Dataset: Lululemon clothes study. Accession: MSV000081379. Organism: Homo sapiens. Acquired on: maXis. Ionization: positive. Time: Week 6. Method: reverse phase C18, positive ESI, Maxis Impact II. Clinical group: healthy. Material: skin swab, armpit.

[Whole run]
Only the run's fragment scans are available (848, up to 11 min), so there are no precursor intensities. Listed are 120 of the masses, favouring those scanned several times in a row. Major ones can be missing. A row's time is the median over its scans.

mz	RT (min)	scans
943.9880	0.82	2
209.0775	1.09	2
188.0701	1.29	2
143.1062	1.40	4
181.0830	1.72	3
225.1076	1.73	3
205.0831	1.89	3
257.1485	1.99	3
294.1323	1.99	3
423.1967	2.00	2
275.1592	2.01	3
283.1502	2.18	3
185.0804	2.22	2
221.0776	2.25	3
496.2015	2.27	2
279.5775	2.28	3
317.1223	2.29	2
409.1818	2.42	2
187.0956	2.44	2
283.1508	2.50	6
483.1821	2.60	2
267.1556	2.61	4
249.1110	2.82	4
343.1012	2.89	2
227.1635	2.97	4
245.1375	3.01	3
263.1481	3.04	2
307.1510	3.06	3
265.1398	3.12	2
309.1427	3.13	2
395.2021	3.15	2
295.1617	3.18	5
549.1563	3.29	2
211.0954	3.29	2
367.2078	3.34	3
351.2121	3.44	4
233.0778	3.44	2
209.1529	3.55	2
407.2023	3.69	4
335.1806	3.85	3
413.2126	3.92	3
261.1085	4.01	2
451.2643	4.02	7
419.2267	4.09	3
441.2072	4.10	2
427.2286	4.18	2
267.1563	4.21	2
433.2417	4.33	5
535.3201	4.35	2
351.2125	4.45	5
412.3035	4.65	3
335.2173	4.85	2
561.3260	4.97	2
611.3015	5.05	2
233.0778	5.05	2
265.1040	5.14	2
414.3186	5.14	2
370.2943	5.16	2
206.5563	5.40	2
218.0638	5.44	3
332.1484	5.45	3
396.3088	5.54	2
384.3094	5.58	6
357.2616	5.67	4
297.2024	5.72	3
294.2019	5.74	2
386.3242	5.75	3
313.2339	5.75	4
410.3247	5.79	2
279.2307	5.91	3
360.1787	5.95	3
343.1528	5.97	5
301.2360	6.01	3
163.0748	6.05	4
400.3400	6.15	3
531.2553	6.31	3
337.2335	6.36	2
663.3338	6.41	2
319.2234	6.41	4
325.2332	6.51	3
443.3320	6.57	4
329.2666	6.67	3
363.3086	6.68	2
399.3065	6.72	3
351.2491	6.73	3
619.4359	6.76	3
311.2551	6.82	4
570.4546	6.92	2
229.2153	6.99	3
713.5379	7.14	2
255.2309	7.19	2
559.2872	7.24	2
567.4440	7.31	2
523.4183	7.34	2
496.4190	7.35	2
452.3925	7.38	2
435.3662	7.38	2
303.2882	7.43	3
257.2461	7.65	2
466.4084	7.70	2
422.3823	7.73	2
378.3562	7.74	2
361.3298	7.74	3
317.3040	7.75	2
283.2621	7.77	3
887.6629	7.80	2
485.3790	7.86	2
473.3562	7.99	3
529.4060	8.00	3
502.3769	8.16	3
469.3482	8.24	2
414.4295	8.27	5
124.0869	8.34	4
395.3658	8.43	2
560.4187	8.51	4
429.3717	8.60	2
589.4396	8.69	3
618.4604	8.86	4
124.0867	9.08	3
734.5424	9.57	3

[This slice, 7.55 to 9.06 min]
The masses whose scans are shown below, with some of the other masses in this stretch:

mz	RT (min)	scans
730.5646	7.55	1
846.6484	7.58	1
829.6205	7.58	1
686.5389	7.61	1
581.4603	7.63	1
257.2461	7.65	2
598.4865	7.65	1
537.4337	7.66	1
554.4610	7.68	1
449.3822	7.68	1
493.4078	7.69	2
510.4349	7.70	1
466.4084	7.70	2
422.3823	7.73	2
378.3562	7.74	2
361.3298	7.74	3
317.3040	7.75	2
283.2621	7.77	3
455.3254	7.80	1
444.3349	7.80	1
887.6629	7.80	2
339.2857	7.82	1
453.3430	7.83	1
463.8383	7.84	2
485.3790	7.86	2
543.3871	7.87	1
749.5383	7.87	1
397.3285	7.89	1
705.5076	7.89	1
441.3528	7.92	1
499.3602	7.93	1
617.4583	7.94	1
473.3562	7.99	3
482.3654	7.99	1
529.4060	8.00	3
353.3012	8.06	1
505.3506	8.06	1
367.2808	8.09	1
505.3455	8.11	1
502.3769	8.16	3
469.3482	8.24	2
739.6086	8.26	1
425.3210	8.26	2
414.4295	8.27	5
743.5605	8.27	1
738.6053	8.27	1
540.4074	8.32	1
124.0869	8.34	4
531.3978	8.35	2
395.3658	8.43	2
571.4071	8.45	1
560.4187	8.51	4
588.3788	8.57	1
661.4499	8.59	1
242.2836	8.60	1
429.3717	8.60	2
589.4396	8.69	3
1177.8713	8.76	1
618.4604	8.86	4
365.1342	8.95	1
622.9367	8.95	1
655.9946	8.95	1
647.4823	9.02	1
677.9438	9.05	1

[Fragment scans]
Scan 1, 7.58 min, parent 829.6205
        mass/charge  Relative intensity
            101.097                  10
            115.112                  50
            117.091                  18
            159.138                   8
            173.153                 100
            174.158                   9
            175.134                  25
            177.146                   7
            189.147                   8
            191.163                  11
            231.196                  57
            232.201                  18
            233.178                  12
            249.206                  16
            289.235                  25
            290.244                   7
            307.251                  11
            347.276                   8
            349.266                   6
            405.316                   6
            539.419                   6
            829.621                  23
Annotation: Ion C43H89O14+, likely [M+H]+ of C43H88O14; structure open. Likely class: Organooxygen compounds. A better scan would help confirm this.
Annotated peaks:
101.097 C6H13O+
115.112 C7H15O+
117.091 C6H13O2+
159.138 C9H19O2+
173.153 C10H21O2+
175.134 C9H19O3+
189.147 C10H21O3+
191.163 C10H23O3+
231.196 C13H27O3+
249.206 C13H29O4+
289.235 C16H33O4+
307.251 C16H35O5+
405.316 C29H41O+
539.419 C28H59O9+
829.621 precursor
Chance of each structure for C43H88O14 [M+H]+:
CCCCOC(C)COC(C)COC(C)COC(C)COC(C)COC(C)COC(C)COC(C)COC(C)COC(C)COC(C)COC(C)COC(C)CO 0.13
CCCCOCC(C)OCC(C)OCC(C)OCC(C)OCC(C)OCC(C)OCC(C)OCC(C)OCC(C)OCC(C)OCC(C)OCC(C)OCC(C)O (in silico) 0.06
CCCCOCCCOCCCOCCCOCCCOCCCOCCCOCCCOCCCOCCCOCCCOCCCOCCCOCCCO 0.04
not listed 0.77

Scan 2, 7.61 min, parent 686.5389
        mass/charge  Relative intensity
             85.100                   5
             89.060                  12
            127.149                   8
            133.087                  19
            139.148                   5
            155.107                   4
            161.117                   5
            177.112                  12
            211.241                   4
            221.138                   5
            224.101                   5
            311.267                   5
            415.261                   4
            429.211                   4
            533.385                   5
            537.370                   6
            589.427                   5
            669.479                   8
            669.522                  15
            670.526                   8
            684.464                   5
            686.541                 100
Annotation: Ion formula probably C35H76NO11+.
Annotated peaks:
85.100 C6H13+
89.060 C4H9O2+
127.149 C9H19+
133.087 C6H13O3+
139.148 C10H19+
155.107 C9H15O2+
161.117 C8H17O3+
177.112 C8H17O4+
211.241 C15H31+
221.138 C10H21O5+
669.522 C35H73O11+ (loss of NH3)
686.541 precursor
Chance of each structure for C35H72O11 [M+NH4]+:
CCCCCCCCCCCCCCCOCCOCCOCCOCCOCCOCCOCCOCCOCCOCCO 0.15
not listed 0.85

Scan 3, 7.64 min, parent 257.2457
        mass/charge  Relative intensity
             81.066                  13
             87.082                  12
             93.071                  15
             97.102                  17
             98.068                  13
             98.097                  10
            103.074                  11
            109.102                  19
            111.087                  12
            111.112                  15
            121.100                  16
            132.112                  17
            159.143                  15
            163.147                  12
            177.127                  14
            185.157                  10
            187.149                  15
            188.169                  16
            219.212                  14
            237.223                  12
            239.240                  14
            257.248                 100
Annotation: Ion formula probably C16H33O2+. May be an in-source fragment.

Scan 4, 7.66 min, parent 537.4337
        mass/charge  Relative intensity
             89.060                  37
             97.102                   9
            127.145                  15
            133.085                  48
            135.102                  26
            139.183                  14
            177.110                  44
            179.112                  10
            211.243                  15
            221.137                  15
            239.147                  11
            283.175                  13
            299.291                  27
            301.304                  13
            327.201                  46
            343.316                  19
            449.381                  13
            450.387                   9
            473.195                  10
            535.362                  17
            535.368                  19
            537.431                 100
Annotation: Ion formula C29H61O8+; adduct and structure open. A better scan would help confirm this.

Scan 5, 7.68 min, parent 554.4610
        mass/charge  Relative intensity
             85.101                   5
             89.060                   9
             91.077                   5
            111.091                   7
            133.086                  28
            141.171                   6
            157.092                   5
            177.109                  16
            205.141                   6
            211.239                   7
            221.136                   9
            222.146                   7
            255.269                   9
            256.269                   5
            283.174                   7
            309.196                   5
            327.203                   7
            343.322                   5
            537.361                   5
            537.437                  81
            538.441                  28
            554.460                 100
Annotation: [M+NH4]+ of C29H60O8; a weak lead is CCCCCCCCCCCCCCCOCCOCCOCCOCCOCCOCCOCCO or something close to it. Likely class: Organooxygen compounds.
Annotated peaks:
85.101 C6H13+
255.269 C17H35O+
283.174 C12H27O7+
327.203 C14H31O8+
537.437 C29H61O8+ (loss of NH3)
554.460 precursor

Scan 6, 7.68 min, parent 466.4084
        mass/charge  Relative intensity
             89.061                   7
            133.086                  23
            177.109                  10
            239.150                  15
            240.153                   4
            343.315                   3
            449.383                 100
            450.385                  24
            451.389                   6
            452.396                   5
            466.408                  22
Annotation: [M+NH4]+ of C25H52O6; a weak lead is CCCCCCCCCCCCCCCOCCOCCOCCOCCOCCO or something close to it.
Annotated peaks:
239.150 C10H23O6+
449.383 C25H53O6+ (loss of NH3)
466.408 precursor

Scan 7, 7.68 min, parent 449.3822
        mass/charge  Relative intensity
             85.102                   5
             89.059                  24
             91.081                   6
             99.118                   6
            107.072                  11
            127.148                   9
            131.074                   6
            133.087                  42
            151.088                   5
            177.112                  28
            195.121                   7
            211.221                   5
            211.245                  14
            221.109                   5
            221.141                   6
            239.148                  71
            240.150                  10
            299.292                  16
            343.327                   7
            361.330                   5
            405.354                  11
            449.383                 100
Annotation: Elutes with scan 6, and the two masses fit one molecule, C25H52O6, as [M+NH4]+ there and [M+H]+ here. That would make the ion C25H53O6+.
Annotated peaks:
85.102 C6H13+
99.118 C7H15+
107.072 C4H11O3+
127.148 C9H19+
195.121 C8H19O5+
239.148 C10H23O6+
299.292 C19H39O2+ (loss of C6H14O4)
361.330 C21H45O4+ (loss of C4H8O2)
405.354 C23H49O5+ (loss of C2H4O)
449.383 precursor

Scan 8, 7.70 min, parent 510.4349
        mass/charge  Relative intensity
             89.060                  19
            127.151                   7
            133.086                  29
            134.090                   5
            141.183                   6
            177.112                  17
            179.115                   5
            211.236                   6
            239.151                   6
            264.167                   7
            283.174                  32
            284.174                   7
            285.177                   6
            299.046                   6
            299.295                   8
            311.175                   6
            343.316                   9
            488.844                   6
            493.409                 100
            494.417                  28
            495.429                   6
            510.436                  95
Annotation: [M+NH4]+ of C27H56O7; a weak lead is CCCCCCCCCCCCCCCOCCOCCOCCOCCOCCOCCO or something close to it.
Annotated peaks:
283.174 C12H27O7+
284.174 C11H26NO7+
493.409 C27H57O7+ (loss of NH3)
510.436 precursor

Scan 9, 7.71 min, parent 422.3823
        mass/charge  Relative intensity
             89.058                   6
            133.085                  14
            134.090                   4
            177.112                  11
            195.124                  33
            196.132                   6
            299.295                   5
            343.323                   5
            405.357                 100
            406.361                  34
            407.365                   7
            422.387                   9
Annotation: [M+NH4]+ of C23H48O5; a weak lead is 2-[2-[2-(2-pentadecoxyethoxy)ethoxy]ethoxy]ethanol, CCCCCCCCCCCCCCCOCCOCCOCCOCCO or something close to it. Likely class: Organooxygen compounds.
Annotated peaks:
195.124 C8H19O5+
343.323 C21H43O3+
405.357 C23H49O5+ (loss of NH3)
422.387 precursor

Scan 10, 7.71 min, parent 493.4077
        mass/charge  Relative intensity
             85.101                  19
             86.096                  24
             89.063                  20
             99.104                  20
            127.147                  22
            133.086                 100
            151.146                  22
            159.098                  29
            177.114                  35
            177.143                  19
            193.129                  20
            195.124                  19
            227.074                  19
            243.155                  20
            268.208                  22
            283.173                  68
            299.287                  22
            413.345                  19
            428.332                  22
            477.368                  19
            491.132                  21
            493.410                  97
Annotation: Elutes with scan 8, and the two masses fit one molecule, C27H56O7, as [M+NH4]+ there and [M+H]+ here. Without that clue: By mass alone: 127.147 C9H19+, 86.096 C5H12N+, 85.101 C6H13+.

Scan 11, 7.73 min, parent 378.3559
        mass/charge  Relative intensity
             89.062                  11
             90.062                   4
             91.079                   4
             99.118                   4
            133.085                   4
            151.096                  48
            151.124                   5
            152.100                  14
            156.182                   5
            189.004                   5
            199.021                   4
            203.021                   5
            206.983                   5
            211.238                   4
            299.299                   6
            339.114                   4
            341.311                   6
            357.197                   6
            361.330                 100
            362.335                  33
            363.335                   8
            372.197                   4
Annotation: [M+NH4]+ of C21H44O4; a weak lead is 2-[2-(2-pentadecoxyethoxy)ethoxy]ethanol, CCCCCCCCCCCCCCCOCCOCCOCCO or something close to it. A better scan would help confirm this.
Annotated peaks:
99.118 C7H15+
151.096 C6H15O4+
361.330 C21H45O4+ (loss of NH3)

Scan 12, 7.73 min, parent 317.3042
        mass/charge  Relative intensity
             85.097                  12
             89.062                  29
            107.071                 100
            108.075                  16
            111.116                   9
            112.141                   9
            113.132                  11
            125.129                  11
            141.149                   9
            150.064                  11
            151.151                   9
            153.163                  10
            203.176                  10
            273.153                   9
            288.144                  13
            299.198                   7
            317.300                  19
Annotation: Ion formula probably C19H41O3+. A better scan would help confirm this.
Annotated peaks:
107.071 C4H11O3+
111.116 C8H15+
113.132 C8H17+
153.163 C11H21+
Chance of each structure for C19H40O3 [M+H]+:
2-methoxy-3-pentadecoxypropan-1-ol, CCCCCCCCCCCCCCCOCC(CO)OC 0.13
2-(2-pentadecoxyethoxy)ethanol, CCCCCCCCCCCCCCCOCCOCCO 0.04
not listed 0.83

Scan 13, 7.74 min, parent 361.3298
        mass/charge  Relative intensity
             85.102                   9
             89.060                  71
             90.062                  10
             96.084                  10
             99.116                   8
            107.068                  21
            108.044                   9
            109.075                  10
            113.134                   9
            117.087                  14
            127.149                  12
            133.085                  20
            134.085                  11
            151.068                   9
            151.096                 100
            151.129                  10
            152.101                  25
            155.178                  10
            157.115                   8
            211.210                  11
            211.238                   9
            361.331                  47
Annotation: Appears at about the same time as scan 11, and together they fit one molecule, C21H44O4, as [M+NH4]+ there and [M+H]+ here. So this ion is probably C21H45O4+.
Annotated peaks:
85.102 C6H13+
99.116 C7H15+
113.134 C8H17+
127.149 C9H19+
151.096 C6H15O4+
155.178 C11H23+
361.331 precursor
Chance of each structure for C21H44O4 [M+H]+:
2-[2-(2-pentadecoxyethoxy)ethoxy]ethanol, CCCCCCCCCCCCCCCOCCOCCOCCO 0.24
not listed 0.76

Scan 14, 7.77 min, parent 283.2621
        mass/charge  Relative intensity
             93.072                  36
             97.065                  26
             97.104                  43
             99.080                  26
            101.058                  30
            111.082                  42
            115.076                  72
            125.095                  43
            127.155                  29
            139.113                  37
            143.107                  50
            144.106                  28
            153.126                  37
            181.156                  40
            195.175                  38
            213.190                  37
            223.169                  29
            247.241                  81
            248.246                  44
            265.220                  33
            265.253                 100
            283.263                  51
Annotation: Ion formula C18H35O2+; adduct and structure open.
Annotated peaks:
93.072 C7H9+
97.065 C6H9O+ (loss of C12H26O)
99.080 C6H11O+ (loss of C12H24O)
101.058 C5H9O2+ (loss of C13H26)
111.082 C7H11O+ (loss of C11H24O)
115.076 C6H11O2+ (loss of C12H24)
125.095 C8H13O+ (loss of C10H22O)
139.113 C9H15O+ (loss of C9H20O)
143.107 C8H15O2+ (loss of C10H20)
153.126 C10H17O+ (loss of C8H18O)
195.175 C13H23O+ (loss of C5H12O)
247.241 C18H31+ (loss of 2 H2O)
265.253 C18H33O+ (loss of H2O)
283.263 precursor

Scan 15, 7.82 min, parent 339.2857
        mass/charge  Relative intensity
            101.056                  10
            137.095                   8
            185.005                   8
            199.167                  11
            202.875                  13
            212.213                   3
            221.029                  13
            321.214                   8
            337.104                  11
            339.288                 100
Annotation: Ion formula probably C21H39O3+. May be an in-source fragment.

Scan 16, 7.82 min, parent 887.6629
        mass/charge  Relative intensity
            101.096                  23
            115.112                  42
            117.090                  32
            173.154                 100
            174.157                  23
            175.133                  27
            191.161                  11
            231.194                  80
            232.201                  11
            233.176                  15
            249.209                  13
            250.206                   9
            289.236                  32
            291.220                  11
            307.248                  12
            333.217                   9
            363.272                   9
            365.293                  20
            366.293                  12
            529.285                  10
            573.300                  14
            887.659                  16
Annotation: Ion formula probably C46H95O15+. Likely class: Organooxygen compounds.
Annotated peaks:
101.096 C6H13O+
115.112 C7H15O+
117.090 C6H13O2+
173.154 C10H21O2+
175.133 C9H19O3+
231.194 C13H27O3+
233.176 C12H25O4+
289.236 C16H33O4+
291.220 C15H31O5+
307.248 C16H35O5+
365.293 C19H41O6+
887.659 precursor
Chance of each structure for C46H94O15 [M+H]+:
CCCCOCC(C)OCC(C)OCC(C)OCC(C)OCC(C)OCC(C)OCC(C)OCC(C)OCC(C)OCC(C)OCC(C)OCC(C)OCC(C)OCC(C)O 0.37
CCCCOC(C)COC(C)COC(C)COC(C)COC(C)COC(C)COC(C)COC(C)COC(C)COC(C)COC(C)COC(C)COC(C)COC(C)CO 0.14
not listed 0.49

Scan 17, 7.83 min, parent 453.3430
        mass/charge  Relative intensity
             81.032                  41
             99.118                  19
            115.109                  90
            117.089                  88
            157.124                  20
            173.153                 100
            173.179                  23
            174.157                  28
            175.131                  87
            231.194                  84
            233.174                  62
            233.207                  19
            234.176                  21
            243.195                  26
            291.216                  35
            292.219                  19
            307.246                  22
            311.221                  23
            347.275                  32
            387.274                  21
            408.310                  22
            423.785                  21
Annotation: Ion formula probably C23H49O8+.
Annotated peaks:
81.032 C5H5O+
99.118 C7H15+
117.089 C6H13O2+
173.153 C10H21O2+
175.131 C9H19O3+
231.194 C13H27O3+
233.174 C12H25O4+
243.195 C14H27O3+
291.216 C15H31O5+ (loss of C8H18O3)
307.246 C16H35O5+ (loss of C7H14O3)
387.274 C21H39O6+
Chance of each structure for C23H48O8 [M+H]+:
CCOC(C)COC(C)COC(C)COC(C)COC(C)COC(C)COC(C)CO 0.07
CCOCC(C)OCC(C)OCC(C)OCC(C)OCC(C)OCC(C)OCC(C)O 0.07
not listed 0.86

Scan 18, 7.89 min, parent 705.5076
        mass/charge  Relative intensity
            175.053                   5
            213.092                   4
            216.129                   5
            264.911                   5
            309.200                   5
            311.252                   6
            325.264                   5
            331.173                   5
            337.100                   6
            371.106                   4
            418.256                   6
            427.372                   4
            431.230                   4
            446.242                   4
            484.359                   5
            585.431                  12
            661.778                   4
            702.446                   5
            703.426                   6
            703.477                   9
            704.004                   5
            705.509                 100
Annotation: Ion formula probably C36H74NaO11+. This ion alone may not settle the call.

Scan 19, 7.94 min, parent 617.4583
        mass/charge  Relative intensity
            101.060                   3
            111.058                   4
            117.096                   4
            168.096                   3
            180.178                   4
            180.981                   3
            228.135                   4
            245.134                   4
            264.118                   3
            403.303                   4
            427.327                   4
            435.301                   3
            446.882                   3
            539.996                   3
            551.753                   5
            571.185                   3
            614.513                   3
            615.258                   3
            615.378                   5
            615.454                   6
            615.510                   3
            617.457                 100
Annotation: Ion formula probably C32H66NaO9+. This ion alone may not settle the call.

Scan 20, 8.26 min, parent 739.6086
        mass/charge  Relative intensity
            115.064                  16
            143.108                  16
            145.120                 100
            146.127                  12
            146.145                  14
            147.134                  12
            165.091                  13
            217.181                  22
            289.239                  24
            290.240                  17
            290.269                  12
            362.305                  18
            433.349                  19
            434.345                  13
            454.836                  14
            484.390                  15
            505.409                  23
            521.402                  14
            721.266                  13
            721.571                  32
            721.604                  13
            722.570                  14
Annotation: Precursor loses H2O to 721.604. By mass alone: 146.127 C6H16N3O+.

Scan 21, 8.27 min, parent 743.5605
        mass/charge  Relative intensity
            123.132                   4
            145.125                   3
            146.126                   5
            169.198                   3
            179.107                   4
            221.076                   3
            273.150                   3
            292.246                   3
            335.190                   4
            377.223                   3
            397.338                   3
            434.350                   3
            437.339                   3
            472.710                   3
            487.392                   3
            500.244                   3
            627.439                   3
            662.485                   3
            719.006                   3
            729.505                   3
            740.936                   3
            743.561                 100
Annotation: Ion formula probably C42H80O8P+. A better scan would help confirm this.

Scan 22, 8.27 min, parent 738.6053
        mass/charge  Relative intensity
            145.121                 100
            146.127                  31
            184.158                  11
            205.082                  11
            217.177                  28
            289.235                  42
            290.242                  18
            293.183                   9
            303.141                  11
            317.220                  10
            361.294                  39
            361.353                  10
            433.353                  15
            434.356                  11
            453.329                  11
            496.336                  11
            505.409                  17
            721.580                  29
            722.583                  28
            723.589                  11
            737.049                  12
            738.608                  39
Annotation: Ion formula probably C40H84NO10+.
Annotated peaks:
145.121 C8H17O2+
289.235 C16H33O4+
361.294 C20H41O5+
433.353 C24H49O6+
505.409 C28H57O7+
721.580 C40H81O10+ (loss of NH3)
722.583 C39H80NO10+ (loss of CH4)
738.608 precursor

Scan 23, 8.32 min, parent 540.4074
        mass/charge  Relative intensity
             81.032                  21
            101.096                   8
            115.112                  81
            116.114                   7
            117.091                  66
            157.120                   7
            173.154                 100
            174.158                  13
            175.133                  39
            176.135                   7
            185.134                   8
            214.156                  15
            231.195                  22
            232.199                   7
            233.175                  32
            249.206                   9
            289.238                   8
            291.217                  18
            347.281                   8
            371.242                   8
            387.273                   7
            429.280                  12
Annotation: Tentative formulas, best first: C34H54NO4+ 0.22.

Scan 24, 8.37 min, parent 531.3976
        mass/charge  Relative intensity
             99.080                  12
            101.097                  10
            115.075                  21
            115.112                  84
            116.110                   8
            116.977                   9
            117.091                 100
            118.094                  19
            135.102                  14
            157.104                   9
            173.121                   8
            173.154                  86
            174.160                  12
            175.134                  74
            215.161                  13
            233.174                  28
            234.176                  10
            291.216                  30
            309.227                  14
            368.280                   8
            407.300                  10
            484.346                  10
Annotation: By mass alone: 174.160 C8H20N3O+.

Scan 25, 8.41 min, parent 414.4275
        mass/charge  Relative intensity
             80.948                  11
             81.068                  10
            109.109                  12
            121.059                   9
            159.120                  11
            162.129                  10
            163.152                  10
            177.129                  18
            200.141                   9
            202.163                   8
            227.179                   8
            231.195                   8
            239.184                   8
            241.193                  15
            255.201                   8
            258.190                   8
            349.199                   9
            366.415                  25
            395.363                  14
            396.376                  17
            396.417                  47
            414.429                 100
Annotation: Ion formula probably C26H56NO2+. A better scan would help confirm this.

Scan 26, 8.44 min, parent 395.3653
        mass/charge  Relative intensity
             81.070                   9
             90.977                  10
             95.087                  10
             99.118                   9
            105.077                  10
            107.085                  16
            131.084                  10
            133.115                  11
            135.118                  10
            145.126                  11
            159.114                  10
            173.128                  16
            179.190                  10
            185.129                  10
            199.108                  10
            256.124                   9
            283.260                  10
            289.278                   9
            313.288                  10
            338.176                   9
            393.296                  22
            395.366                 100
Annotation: Ion formula probably C29H47+. A better scan would help confirm this.

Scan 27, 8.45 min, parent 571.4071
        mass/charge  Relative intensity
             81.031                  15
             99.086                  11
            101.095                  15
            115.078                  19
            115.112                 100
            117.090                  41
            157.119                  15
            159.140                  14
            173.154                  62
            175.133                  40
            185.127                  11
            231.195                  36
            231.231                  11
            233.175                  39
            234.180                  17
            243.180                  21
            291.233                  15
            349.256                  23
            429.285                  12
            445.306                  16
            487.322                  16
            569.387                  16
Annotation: By mass alone: 159.140 C9H19O2+.

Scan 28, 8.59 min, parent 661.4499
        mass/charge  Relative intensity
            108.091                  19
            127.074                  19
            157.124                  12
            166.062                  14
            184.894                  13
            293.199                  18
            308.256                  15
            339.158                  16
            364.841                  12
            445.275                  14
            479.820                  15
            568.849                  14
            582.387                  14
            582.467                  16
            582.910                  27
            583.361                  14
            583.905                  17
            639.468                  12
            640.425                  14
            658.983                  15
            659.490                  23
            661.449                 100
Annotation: Ion formula probably C33H66NaO11+. This ion alone may not settle the call.

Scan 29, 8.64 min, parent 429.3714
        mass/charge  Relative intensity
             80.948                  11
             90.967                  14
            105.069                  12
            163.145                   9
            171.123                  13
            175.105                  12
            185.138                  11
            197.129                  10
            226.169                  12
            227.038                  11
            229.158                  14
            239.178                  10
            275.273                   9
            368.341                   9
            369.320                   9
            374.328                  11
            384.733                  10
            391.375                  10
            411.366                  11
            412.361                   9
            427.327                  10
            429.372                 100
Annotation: Ion formula probably C29H49O2+.

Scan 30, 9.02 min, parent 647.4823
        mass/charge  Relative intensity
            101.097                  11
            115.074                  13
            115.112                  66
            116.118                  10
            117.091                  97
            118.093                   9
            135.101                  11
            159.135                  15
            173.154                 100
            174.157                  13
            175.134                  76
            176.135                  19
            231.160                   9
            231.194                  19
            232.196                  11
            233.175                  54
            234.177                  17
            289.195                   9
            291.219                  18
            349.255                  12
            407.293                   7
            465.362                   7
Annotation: By mass alone: 135.101 C6H15O3+, 116.118 C5H14N3+.

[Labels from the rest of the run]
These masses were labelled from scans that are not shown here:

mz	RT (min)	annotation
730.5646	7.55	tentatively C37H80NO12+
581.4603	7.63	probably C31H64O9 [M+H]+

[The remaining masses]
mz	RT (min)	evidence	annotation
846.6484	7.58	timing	probably [M+NH4]+ of the molecule that gives 829.6205 (C43H88O14)
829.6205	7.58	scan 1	probably C43H88O14 [M+H]+
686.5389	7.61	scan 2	tentatively C35H76NO11+
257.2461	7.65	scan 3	tentatively C16H33O2+
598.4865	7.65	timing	probably [M+NH4]+ of the molecule that gives 581.4603 (C31H64O9)
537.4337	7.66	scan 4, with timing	probably [M+H]+ of the molecule that gives 554.4610 (tentatively CCCCCCCCCCCCCCCOCCOCCOCCOCCOCCOCCOCCO or an isomer), usually a lab contaminant
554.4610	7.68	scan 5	tentatively CCCCCCCCCCCCCCCOCCOCCOCCOCCOCCOCCOCCO or an isomer, C29H60O8 [M+NH4]+, usually a lab contaminant
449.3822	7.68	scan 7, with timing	probably [M+H]+ of the molecule that gives 466.4084 (tentatively CCCCCCCCCCCCCCCOCCOCCOCCOCCOCCO or an isomer), usually a lab contaminant
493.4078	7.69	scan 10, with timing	probably [M+H]+ of the molecule that gives 510.4349 (tentatively CCCCCCCCCCCCCCCOCCOCCOCCOCCOCCOCCO or an isomer), usually a lab contaminant
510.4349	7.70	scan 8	tentatively CCCCCCCCCCCCCCCOCCOCCOCCOCCOCCOCCO or an isomer, C27H56O7 [M+NH4]+, usually a lab contaminant
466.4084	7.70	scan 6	tentatively CCCCCCCCCCCCCCCOCCOCCOCCOCCOCCO or an isomer, C25H52O6 [M+NH4]+, usually a lab contaminant
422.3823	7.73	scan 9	tentatively 2-[2-[2-(2-pentadecoxyethoxy)ethoxy]ethoxy]ethanol or an isomer, C23H48O5 [M+NH4]+, usually a lab contaminant
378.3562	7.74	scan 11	tentatively 2-[2-(2-pentadecoxyethoxy)ethoxy]ethanol or an isomer, C21H44O4 [M+NH4]+, usually a lab contaminant
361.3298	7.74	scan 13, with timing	probably [M+H]+ of the molecule that gives 378.3562 (tentatively 2-[2-(2-pentadecoxyethoxy)ethoxy]ethanol or an isomer), usually a lab contaminant
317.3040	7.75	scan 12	tentatively C19H41O3+
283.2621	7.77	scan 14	C18H35O2+
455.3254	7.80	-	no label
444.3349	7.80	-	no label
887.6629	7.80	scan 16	tentatively C46H95O15+
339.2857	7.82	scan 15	tentatively C21H39O3+
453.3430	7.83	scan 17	tentatively C23H49O8+
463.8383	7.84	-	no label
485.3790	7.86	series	probably an ethoxylated polymer, in a series with steps of C2H4O
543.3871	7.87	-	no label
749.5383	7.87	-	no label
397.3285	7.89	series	probably an ethoxylated polymer, in a series with steps of C2H4O
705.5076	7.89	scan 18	tentatively C36H74NaO11+
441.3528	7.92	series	probably an ethoxylated polymer, in a series with steps of C2H4O
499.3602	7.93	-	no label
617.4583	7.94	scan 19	tentatively C32H66NaO9+
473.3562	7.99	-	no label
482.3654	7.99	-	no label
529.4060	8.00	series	probably an ethoxylated polymer, in a series with steps of C2H4O
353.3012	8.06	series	probably an ethoxylated polymer, in a series with steps of C2H4O
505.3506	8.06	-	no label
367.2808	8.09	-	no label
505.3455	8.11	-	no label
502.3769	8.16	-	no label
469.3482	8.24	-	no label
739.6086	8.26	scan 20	no label
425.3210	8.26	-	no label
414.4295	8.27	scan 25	tentatively C26H56NO2+
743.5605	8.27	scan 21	tentatively C42H80O8P+
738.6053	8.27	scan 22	tentatively C40H84NO10+
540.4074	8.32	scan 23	no label
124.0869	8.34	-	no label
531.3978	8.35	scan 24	no label
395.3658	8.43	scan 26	tentatively C29H47+
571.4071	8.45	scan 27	no label
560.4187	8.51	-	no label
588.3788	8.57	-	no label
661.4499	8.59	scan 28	tentatively C33H66NaO11+
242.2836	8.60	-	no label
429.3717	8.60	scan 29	tentatively C29H49O2+
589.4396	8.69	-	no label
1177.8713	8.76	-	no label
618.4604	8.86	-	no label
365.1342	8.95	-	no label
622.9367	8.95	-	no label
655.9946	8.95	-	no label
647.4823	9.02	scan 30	no label
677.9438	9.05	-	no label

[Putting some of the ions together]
- At 7.58 min, 2 masses probably come from one molecule, C43H88O14: 829.6205 [M+H]+ and 846.6484 [M+NH4]+.
- At 7.63 min, 2 masses probably come from one molecule, C31H64O9: 581.4603 [M+H]+ and 598.4865 [M+NH4]+.
- At 7.68 min, 2 masses probably come from one molecule, tentatively CCCCCCCCCCCCCCCOCCOCCOCCOCCOCCOCCOCCO or an isomer (C29H60O8), usually a lab contaminant: 554.4610 [M+NH4]+ and 537.4337 [M+H]+.
- At 7.70 min, 2 masses probably come from one molecule, tentatively CCCCCCCCCCCCCCCOCCOCCOCCOCCOCCOCCO or an isomer (C27H56O7), usually a lab contaminant: 510.4349 [M+NH4]+ and 493.4078 [M+H]+.
- At 7.70 min, 2 masses probably come from one molecule, tentatively CCCCCCCCCCCCCCCOCCOCCOCCOCCOCCO or an isomer (C25H52O6), usually a lab contaminant: 466.4084 [M+NH4]+ and 449.3822 [M+H]+.
- At 7.74 min, 2 masses probably come from one molecule, tentatively 2-[2-(2-pentadecoxyethoxy)ethoxy]ethanol or an isomer (C21H44O4), usually a lab contaminant: 378.3562 [M+NH4]+ and 361.3298 [M+H]+.